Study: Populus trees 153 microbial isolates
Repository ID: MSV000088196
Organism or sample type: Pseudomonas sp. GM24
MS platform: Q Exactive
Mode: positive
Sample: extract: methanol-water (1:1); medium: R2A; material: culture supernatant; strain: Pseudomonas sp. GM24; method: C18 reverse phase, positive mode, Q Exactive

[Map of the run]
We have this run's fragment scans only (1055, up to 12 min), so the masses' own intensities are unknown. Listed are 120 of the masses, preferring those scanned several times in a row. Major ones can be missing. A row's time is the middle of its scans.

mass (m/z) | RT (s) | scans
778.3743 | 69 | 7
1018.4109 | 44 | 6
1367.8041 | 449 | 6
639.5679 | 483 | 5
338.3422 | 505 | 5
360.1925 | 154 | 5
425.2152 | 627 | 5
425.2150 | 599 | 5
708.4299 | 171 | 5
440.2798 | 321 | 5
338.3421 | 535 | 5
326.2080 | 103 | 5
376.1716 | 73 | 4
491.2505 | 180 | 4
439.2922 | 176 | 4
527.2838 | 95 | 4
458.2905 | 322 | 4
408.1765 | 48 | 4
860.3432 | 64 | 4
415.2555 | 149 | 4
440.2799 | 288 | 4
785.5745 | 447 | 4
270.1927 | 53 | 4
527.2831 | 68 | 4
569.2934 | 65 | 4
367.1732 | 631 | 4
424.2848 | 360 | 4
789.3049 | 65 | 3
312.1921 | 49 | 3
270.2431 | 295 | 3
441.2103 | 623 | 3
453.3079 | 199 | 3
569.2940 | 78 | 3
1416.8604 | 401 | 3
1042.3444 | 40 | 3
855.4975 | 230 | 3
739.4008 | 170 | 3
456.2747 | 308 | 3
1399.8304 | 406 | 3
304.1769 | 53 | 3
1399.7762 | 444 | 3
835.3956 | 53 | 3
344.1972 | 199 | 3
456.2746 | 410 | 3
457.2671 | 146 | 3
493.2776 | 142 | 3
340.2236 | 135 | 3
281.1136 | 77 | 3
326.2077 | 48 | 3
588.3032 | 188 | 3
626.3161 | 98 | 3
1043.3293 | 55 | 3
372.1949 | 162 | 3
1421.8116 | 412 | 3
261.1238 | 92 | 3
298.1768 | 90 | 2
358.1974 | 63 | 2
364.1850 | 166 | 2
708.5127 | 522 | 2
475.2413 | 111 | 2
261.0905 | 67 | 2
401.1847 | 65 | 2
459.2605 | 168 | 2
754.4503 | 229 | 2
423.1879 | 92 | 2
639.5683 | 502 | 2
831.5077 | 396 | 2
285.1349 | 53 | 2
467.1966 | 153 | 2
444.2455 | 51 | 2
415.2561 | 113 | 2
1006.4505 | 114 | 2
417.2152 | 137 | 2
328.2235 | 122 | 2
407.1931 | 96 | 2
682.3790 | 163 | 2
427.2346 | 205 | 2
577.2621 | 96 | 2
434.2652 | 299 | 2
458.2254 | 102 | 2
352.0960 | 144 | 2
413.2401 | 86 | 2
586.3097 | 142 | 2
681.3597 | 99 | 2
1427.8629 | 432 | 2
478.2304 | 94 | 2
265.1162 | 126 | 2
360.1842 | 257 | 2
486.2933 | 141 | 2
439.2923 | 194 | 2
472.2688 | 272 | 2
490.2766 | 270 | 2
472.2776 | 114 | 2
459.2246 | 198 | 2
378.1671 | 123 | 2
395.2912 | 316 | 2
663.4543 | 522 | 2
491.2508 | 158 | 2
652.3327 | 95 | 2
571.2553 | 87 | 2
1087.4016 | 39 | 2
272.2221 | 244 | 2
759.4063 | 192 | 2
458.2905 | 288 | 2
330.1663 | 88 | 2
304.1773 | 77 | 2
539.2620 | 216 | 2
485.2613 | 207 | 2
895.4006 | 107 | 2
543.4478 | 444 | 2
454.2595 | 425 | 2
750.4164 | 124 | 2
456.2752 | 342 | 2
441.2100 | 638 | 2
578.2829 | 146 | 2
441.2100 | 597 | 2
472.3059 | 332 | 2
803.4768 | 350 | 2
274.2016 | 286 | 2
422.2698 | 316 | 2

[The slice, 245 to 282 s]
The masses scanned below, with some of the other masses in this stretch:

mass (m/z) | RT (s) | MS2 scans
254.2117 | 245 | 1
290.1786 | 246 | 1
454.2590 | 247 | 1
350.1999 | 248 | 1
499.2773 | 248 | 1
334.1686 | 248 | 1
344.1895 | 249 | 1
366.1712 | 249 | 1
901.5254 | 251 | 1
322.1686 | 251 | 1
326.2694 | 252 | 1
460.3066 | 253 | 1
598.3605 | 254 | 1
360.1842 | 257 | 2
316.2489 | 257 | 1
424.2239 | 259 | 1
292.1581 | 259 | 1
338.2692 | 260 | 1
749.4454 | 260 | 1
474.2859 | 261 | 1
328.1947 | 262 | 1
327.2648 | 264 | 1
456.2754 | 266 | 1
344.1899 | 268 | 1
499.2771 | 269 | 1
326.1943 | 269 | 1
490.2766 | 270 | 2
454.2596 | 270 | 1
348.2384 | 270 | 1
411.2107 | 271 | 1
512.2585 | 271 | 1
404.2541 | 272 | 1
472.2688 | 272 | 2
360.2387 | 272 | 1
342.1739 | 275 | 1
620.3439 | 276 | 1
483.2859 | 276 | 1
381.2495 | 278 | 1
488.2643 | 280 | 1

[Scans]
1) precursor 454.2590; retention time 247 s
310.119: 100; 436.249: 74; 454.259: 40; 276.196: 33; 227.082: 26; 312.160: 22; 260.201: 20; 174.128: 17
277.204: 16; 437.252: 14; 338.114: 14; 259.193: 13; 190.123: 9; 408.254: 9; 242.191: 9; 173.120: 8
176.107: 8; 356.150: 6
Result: Composition C27H36NO5+; not identified further.
Peaks:
- 454.259 C27H36NO5+ precursor
- 436.249 C27H34NO4+ (H2O lost)
- 408.254 C26H34NO3+ (CH2O2 lost)
- 356.150 C20H22NO5+ (C7H14 lost)
- 312.160 C19H22NO3+
- 277.204 C17H27NO2+•
- 276.196 C17H26NO2+
- 260.201 C17H26NO+
- 259.193 C17H25NO+•
- 242.191 C17H24N+
- 190.123 C12H16NO+
- 176.107 C11H14NO+
- 174.128 C12H16N+

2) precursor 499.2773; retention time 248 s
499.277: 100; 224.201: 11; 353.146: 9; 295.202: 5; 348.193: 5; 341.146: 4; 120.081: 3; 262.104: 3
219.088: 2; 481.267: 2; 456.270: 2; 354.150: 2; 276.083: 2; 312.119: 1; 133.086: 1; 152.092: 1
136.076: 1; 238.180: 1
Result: Losses from the precursor: H2O to 481.267. Small ions: 152.092 C5H14NO4+, 136.076 C8H10NO+, 133.086 C6H13O3+, 120.081 C8H10N+. Often a marker: 120.081 (phenylalanine immonium); isomers are possible. Candidate ion formulas, none certain: C23H39N4O8+, score 0.43.

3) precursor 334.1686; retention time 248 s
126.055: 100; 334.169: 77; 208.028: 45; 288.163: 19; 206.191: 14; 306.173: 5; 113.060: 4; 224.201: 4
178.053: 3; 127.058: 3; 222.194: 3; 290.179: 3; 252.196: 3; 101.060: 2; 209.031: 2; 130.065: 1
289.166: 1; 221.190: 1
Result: Losses from the precursor: CH2O2 to 288.163. Candidate ion formulas, none certain: C15H28NO5S+, score 0.88; C17H25N3O2P+, score 0.09. The first would be C15H27NO5S as [M+H]+. Assuming C15H28NO5S+: fragments: 306.173 C14H28NO4S+, 288.163 C14H26NO3S+, 224.201 C14H26NO+, 208.028 C6H10NO5S+, 206.191 C14H24N+, 126.055 C6H8NO2+, 113.060 C6H9O2+.

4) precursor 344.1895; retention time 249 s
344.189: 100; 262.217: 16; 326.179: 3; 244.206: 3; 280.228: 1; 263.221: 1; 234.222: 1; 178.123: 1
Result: Formula only (level 4): C17H29NO4S, [M+H]+.
Peaks:
- 344.189 C17H30NO4S+ precursor
- 326.179 C17H28NO3S+ (H2O lost)
- 280.228 C17H30NO2+ (O2S lost)
- 262.217 C17H28NO+ (H2O3S lost)
- 244.206 C17H26N+

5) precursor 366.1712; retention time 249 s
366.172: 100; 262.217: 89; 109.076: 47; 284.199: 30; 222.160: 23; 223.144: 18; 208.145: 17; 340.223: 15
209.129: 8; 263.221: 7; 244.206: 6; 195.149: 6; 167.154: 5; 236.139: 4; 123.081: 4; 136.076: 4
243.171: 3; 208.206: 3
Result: Comes out with scan 4, and the two masses fit one molecule, C17H29NO4S, as [M+H]+ there and [M+Na]+ here. Without that clue: Small ions: 167.154 C10H19N2+, 109.076 C6H9N2+.

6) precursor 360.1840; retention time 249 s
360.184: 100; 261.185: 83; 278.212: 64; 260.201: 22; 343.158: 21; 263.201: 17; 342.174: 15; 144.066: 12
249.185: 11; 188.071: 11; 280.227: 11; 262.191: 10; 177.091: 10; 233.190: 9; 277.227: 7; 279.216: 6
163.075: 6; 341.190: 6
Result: Formula only (level 4): ion C17H30NO5S+; adduct uncertain.
Peaks:
- 360.184 C17H30NO5S+ precursor
- 343.158 C17H27O5S+ (NH3 lost)
- 342.174 C17H28NO4S+ (H2O lost)
- 280.227 C17H30NO2+ (SO3 lost)
- 278.212 C17H28NO2+ (H2O3S lost)
- 263.201 C17H27O2+ (H3NO3S lost)
- 261.185 C17H25O2+
- 260.201 C17H26NO+
- 249.185 C16H25O2+
- 233.190 C16H25O+
- 188.071 C11H10NO2+
- 177.091 C11H13O2+
- 163.075 C10H11O2+
- 144.066 C6H10NO3+

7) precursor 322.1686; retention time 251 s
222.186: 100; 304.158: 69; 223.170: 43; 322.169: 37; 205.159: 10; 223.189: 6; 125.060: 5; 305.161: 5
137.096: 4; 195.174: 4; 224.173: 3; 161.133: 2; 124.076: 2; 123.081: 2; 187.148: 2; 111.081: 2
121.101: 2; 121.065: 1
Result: Likely formula C14H27NO5S ([M+H]+, ion C14H28NO5S+).
Peaks:
- 322.169 C14H28NO5S+ precursor
- 304.158 C14H26NO4S+ (H2O lost)
- 223.170 C14H23O2+
- 222.186 C14H24NO+
- 137.096 C9H13O+
- 125.060 C7H9O2+

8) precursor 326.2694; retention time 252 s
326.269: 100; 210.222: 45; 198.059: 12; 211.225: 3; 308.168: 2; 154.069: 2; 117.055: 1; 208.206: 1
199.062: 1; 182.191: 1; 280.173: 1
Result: Tentative composition C19H36NO3+.
Peaks:
- 326.269 C19H36NO3+ precursor
- 210.222 C14H28N+

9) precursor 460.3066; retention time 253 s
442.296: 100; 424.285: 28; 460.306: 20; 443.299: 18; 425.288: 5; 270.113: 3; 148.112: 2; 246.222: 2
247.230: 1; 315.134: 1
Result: Tentative composition C27H42NO5+.
Peaks:
- 460.306 C27H42NO5+ precursor
- 442.296 C27H40NO4+ (H2O lost)
- 424.285 C27H38NO3+ (2 H2O lost)

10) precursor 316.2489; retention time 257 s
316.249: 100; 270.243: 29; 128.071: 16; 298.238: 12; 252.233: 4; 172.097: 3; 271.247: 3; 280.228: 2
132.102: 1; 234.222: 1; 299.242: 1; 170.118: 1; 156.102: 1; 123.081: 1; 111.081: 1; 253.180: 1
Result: Composition C17H34NO4+; not identified further. Likely class: Carboxylic acids and derivatives.
Peaks:
- 316.249 C17H34NO4+ precursor
- 298.238 C17H32NO3+ (H2O lost)
- 280.228 C17H30NO2+ (2 H2O lost)
- 270.243 C16H32NO2+ (CH2O2 lost)
- 252.233 C16H30NO+ (CH2O2 + H2O lost)
- 234.222 C16H28N+
- 172.097 C8H14NO3+
- 132.102 C6H14NO2+
- 128.071 C6H10NO2+

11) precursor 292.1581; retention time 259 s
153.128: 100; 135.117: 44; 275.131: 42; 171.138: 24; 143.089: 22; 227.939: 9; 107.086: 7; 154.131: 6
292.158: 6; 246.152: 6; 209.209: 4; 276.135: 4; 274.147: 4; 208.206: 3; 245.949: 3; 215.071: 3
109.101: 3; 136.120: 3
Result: Composition C13H26NO4S+; not identified further.
Peaks:
- 292.158 C13H26NO4S+ precursor
- 275.131 C13H23O4S+ (NH3 lost)
- 246.152 C12H24NO2S+ (CH2O2 lost)
- 171.138 C10H19O2+
- 153.128 C10H17O+
- 143.089 C8H15S+
- 135.117 C10H15+
- 107.086 C8H11+

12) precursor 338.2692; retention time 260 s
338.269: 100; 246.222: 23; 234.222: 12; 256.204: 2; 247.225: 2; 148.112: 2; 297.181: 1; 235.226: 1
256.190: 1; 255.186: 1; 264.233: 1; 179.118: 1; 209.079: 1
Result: Composition C20H36NO3+; not identified further.
Peaks:
- 338.269 C20H36NO3+ precursor
- 246.222 C17H28N+ (C3H8O3 lost)
- 234.222 C16H28N+
- 148.112 C10H14N+

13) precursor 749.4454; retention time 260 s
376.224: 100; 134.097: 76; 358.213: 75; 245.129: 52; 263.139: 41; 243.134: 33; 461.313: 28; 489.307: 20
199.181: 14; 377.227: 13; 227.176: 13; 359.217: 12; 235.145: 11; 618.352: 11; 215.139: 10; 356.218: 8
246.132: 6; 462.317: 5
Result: Likely formula C37H60N6O10 ([M+H]+, ion C37H61N6O10+).
Peaks:
- 618.352 C31H48N5O8+
- 376.224 C20H30N3O4+
- 358.213 C20H28N3O3+
- 356.218 C17H30N3O5+
- 263.139 C14H19N2O3+
- 245.129 C14H17N2O2+
- 243.134 C11H19N2O4+
- 235.145 C13H19N2O2+
- 227.176 C12H23N2O2+
- 215.139 C10H19N2O3+
- 199.181 C11H23N2O+
- 134.097 C9H12N+

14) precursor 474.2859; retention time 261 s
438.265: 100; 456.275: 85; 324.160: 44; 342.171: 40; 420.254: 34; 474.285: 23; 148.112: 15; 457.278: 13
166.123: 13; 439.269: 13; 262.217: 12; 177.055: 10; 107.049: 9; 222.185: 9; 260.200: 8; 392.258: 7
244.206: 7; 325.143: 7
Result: Composition C27H40NO6+; not identified further.
Peaks:
- 474.285 C27H40NO6+ precursor
- 456.275 C27H38NO5+ (H2O lost)
- 438.265 C27H36NO4+ (2 H2O lost)
- 420.254 C27H34NO3+ (3 H2O lost)
- 392.258 C26H34NO2+
- 342.171 C20H24NO4+
- 262.217 C17H28NO+
- 260.200 C17H26NO+
- 244.206 C17H26N+
- 222.185 C14H24NO+
- 177.055 C10H9O3+
- 166.123 C10H16NO+
- 148.112 C10H14N+
- 107.049 C7H7O+

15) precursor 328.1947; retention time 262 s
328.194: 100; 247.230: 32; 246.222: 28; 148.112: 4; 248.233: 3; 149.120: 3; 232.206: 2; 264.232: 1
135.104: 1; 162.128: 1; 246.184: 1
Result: Candidate ion formulas, none certain: C17H30NO3S+, score 0.67. The first would be C17H29NO3S as [M+H]+. Assuming C17H30NO3S+: fragment formulas: 246.222 C17H28N+, 232.206 C16H26N+, 148.112 C10H14N+.

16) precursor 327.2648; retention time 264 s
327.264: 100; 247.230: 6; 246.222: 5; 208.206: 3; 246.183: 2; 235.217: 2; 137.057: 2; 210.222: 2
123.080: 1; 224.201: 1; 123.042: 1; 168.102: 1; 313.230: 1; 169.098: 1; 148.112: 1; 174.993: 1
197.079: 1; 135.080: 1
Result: Small ions: 169.098 C8H13N2O2+, 168.102 C9H14NO2+, 135.080 C9H11O+, 123.080 C8H11O+. Candidate ion formulas, none certain: C18H35N2O3+, score 0.36.

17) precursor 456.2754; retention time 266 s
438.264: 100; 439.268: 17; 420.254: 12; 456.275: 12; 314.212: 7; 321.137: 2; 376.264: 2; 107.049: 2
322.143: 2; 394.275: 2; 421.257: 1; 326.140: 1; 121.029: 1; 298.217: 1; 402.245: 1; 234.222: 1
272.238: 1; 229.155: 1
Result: Composition C27H38NO5+; not identified further.
Peaks:
- 456.275 C27H38NO5+ precursor
- 438.264 C27H36NO4+ (H2O lost)
- 420.254 C27H34NO3+ (2 H2O lost)
- 314.212 C20H28NO2+

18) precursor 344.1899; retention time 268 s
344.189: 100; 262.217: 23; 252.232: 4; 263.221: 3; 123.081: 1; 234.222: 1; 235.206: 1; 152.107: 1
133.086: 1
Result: Candidate ion formulas, none certain: C17H30NO4S+, score 0.36.

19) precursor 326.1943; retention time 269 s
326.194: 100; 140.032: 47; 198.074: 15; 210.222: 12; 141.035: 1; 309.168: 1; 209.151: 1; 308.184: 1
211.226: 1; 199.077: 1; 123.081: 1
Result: Candidate ion formulas, none certain: C15H29NNaO5+, score 0.39.

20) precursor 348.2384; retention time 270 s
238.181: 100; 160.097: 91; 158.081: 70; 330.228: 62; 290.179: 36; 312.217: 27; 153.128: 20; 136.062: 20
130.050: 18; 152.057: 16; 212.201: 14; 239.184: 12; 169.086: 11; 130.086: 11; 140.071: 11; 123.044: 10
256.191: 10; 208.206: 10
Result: Likely formula C17H33NO6 ([M+H]+, ion C17H34NO6+).
Ranked candidates for C17H33NO6 [M+H]+:
- CCCCCCCC(O)CC(=O)NCCCC(=O)OCC(O)CO (in silico): 0.07
- other: 0.93
Peaks:
- 330.228 C17H32NO5+ (H2O lost)
- 312.217 C17H30NO4+ (2 H2O lost)
- 256.191 C14H26NO3+ (C3H8O3 lost)
- 238.181 C14H24NO2+
- 212.201 C13H26NO+
- 208.206 C14H26N+
- 169.086 C9H13O3+
- 160.097 C7H14NO3+
- 158.081 C7H12NO3+
- 153.128 C10H17O+
- 140.071 C7H10NO2+
- 130.086 C6H12NO2+
- 130.050 C5H8NO3+
- 123.044 C7H7O2+

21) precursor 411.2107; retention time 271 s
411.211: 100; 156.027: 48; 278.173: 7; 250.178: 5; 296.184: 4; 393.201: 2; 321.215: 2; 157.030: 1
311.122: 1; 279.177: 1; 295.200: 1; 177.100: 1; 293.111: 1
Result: Likely formula C18H32N2O7 ([M+Na]+, ion C18H32N2NaO7+).
Peaks:
- 411.211 C18H32N2NaO7+ precursor
- 393.201 C18H30N2NaO6+ (H2O lost)
- 296.184 C14H27NNaO4+
- 278.173 C14H25NNaO3+
- 250.178 C13H25NNaO2+
- 156.027 C4H7NNaO4+

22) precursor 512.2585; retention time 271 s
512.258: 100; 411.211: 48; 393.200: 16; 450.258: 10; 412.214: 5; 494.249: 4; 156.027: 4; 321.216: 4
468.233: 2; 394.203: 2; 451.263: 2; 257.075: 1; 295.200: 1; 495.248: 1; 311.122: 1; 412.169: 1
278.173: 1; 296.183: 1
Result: Likely formula C22H39N3O9 ([M+Na]+, ion C22H39N3NaO9+).
Peaks:
- 512.258 C22H39N3NaO9+ precursor
- 494.249 C22H37N3NaO8+ (H2O lost)
- 468.233 C20H35N3NaO8+ (C2H4O lost)
- 450.258 C21H37N3NaO6+ (CH2O3 lost)
- 411.211 C18H32N2NaO7+
- 393.200 C18H30N2NaO6+
- 321.216 C16H30N2NaO3+
- 156.027 C4H7NNaO4+

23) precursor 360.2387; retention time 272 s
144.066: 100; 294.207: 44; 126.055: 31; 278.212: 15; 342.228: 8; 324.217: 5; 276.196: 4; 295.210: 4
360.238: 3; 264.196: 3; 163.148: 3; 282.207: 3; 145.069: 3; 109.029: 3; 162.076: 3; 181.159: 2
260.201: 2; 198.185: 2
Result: Composition C18H34NO6+; not identified further.
Peaks:
- 360.238 C18H34NO6+ precursor
- 342.228 C18H32NO5+ (H2O lost)
- 324.217 C18H30NO4+ (2 H2O lost)
- 294.207 C17H28NO3+
- 278.212 C17H28NO2+
- 276.196 C17H26NO2+
- 144.066 C6H10NO3+
- 126.055 C6H8NO2+

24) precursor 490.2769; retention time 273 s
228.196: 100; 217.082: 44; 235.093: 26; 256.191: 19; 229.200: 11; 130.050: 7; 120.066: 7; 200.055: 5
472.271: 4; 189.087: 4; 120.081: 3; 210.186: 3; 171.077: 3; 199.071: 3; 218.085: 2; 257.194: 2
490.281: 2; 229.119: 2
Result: Elutes with scan 22, and together they fit one molecule, C22H39N3O9, as [M+Na]+ there and [M+H]+ here. The ion is then C22H40N3O9+.
Peaks:
- 490.281 C22H40N3O9+ precursor
- 256.191 C14H26NO3+
- 235.093 C8H15N2O6+
- 228.196 C13H26NO2+
- 217.082 C8H13N2O5+
- 200.055 C8H10NO5+
- 130.050 C5H8NO3+
- 120.066 C4H10NO3+

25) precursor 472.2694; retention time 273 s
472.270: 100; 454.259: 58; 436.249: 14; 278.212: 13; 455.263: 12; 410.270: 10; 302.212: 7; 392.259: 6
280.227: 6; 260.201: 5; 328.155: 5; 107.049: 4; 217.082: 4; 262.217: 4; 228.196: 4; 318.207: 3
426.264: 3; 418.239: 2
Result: Tentative composition C27H38NO6+. Another ion of the same compound would help confirm this.
Peaks:
- 472.270 C27H38NO6+ precursor
- 454.259 C27H36NO5+ (H2O lost)
- 436.249 C27H34NO4+ (2 H2O lost)
- 426.264 C26H36NO4+ (CH2O2 lost)
- 410.270 C26H36NO3+ (CH2O3 lost)
- 392.259 C26H34NO2+ (CH4O4 lost)
- 328.155 C19H22NO4+
- 318.207 C19H28NO3+
- 302.212 C19H28NO2+
- 280.227 C17H30NO2+
- 278.212 C17H28NO2+
- 262.217 C17H28NO+
- 260.201 C17H26NO+
- 228.196 C13H26NO2+
- 107.049 C7H7O+

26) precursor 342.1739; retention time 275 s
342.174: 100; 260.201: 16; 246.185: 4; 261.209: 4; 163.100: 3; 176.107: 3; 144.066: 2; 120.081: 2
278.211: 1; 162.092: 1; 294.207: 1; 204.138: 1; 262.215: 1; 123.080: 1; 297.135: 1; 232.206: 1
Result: Candidate ion formulas, none certain: C17H28NO4S+, score 0.85. The first would be C17H27NO4S as [M+H]+. Assuming C17H28NO4S+: fragment formulas: 294.207 C17H28NO3+, 278.211 C17H28NO2+, 260.201 C17H26NO+, 246.185 C16H24NO+, 204.138 C13H18NO+, 176.107 C11H14NO+, 162.092 C10H12NO+, 144.066 C6H10NO3+, 120.081 C8H10N+.

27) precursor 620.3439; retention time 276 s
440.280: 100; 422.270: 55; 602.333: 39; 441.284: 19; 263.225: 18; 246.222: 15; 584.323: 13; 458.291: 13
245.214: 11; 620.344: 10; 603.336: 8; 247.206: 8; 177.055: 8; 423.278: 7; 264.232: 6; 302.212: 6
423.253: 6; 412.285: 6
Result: Composition C33H50NO10+; not identified further.
Peaks:
- 620.344 C33H50NO10+ precursor
- 602.333 C33H48NO9+ (H2O lost)
- 584.323 C33H46NO8+ (2 H2O lost)
- 458.291 C27H40NO5+
- 440.280 C27H38NO4+
- 423.253 C27H35O4+
- 422.270 C27H36NO3+
- 412.285 C26H38NO3+
- 302.212 C19H28NO2+
- 264.232 C17H30NO+
- 263.225 C17H29NO+•
- 247.206 C17H27O+
- 246.222 C17H28N+
- 245.214 C17H27N+•
- 177.055 C10H9O3+

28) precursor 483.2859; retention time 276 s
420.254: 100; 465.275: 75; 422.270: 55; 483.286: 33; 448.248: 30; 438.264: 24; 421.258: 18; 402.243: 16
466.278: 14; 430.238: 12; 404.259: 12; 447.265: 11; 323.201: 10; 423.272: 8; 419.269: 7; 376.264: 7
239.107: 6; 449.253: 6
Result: Precursor ion composition C28H39N2O5+; no structure assigned.
Peaks:
- 483.286 C28H39N2O5+ precursor
- 465.275 C28H37N2O4+ (H2O lost)
- 448.248 C28H34NO4+ (H2O + NH3 lost)
- 447.265 C28H35N2O3+ (2 H2O lost)
- 438.264 C27H36NO4+ (CH3NO lost)
- 430.238 C28H32NO3+ (2 H2O + NH3 lost)
- 422.270 C27H36NO3+ (CH3NO2 lost)
- 420.254 C27H34NO3+ (CH5NO2 lost)
- 419.269 C27H35N2O2+ (CH2O2 + H2O lost)
- 404.259 C27H34NO2+ (CH5NO3 lost)
- 402.243 C27H32NO2+
- 376.264 C26H34NO+
- 323.201 C22H27O2+
- 239.107 C16H15O2+

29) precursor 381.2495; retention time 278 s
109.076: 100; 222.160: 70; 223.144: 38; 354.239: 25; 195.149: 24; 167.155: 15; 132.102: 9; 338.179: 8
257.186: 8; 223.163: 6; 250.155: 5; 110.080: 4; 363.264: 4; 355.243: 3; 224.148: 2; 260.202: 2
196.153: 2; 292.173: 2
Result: Likely formula C19H32N4O4 ([M+H]+, ion C19H33N4O4+).
Peaks:
- 354.239 C18H32N3O4+ (HCN lost)
- 257.186 C13H25N2O3+
- 250.155 C13H20N3O2+
- 223.144 C12H19N2O2+
- 222.160 C12H20N3O+
- 195.149 C11H19N2O+
- 167.155 C10H19N2+
- 132.102 C6H14NO2+
- 109.076 C6H9N2+

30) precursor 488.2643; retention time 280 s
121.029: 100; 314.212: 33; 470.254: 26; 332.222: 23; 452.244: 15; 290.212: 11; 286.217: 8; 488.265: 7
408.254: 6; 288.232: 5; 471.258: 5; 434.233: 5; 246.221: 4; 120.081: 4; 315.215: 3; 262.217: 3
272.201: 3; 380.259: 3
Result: Tentative composition C27H38NO7+.
Peaks:
- 488.265 C27H38NO7+ precursor
- 470.254 C27H36NO6+ (H2O lost)
- 452.244 C27H34NO5+ (2 H2O lost)
- 434.233 C27H32NO4+ (3 H2O lost)
- 408.254 C26H34NO3+ (CH4O4 lost)
- 332.222 C20H30NO3+
- 314.212 C20H28NO2+
- 290.212 C18H28NO2+
- 288.232 C19H30NO+
- 286.217 C19H28NO+
- 246.221 C17H28N+
- 121.029 C7H5O2+
- 120.081 C8H10N+

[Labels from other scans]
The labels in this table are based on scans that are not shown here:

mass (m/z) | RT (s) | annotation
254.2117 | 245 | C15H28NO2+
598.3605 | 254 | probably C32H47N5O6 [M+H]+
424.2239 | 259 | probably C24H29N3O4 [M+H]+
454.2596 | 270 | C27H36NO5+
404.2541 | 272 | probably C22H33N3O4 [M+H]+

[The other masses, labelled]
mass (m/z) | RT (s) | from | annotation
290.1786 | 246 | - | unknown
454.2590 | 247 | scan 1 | C27H36NO5+
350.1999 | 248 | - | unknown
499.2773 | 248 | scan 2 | unknown
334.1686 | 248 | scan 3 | unknown
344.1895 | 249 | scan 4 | probably C17H29NO4S [M+H]+
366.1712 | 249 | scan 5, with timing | probably [M+Na]+ of the molecule that gives 344.1895 (C17H29NO4S)
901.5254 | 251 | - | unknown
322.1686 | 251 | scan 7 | probably C14H27NO5S [M+H]+
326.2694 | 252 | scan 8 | tentatively C19H36NO3+
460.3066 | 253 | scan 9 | tentatively C27H42NO5+
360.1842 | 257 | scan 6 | C17H30NO5S+
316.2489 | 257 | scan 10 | C17H34NO4+
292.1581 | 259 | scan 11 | C13H26NO4S+
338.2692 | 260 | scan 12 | C20H36NO3+
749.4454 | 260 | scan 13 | probably C37H60N6O10 [M+H]+
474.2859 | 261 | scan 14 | C27H40NO6+
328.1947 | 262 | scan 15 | unknown
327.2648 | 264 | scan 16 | unknown
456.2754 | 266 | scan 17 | C27H38NO5+
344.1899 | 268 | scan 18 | unknown
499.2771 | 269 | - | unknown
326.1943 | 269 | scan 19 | unknown
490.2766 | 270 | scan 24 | probably C22H39N3O9 [M+H]+
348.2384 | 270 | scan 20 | probably C17H33NO6 [M+H]+
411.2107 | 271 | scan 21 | probably C18H32N2O7 [M+Na]+
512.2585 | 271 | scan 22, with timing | probably [M+Na]+ of the molecule that gives 490.2766 (C22H39N3O9)
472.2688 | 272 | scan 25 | tentatively C27H38NO6+
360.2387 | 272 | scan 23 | C18H34NO6+
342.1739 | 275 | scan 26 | unknown
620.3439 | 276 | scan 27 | C33H50NO10+
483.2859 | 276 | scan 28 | C28H39N2O5+
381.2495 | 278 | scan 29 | probably C19H32N4O4 [M+H]+
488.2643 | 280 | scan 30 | tentatively C27H38NO7+

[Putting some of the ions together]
- At 249 s, 2 masses probably come from one molecule, C17H29NO4S: 344.1895 [M+H]+ and 366.1712 [M+Na]+.
- At 270 s, 2 masses probably come from one molecule, C22H39N3O9: 490.2766 [M+H]+ and 512.2585 [M+Na]+.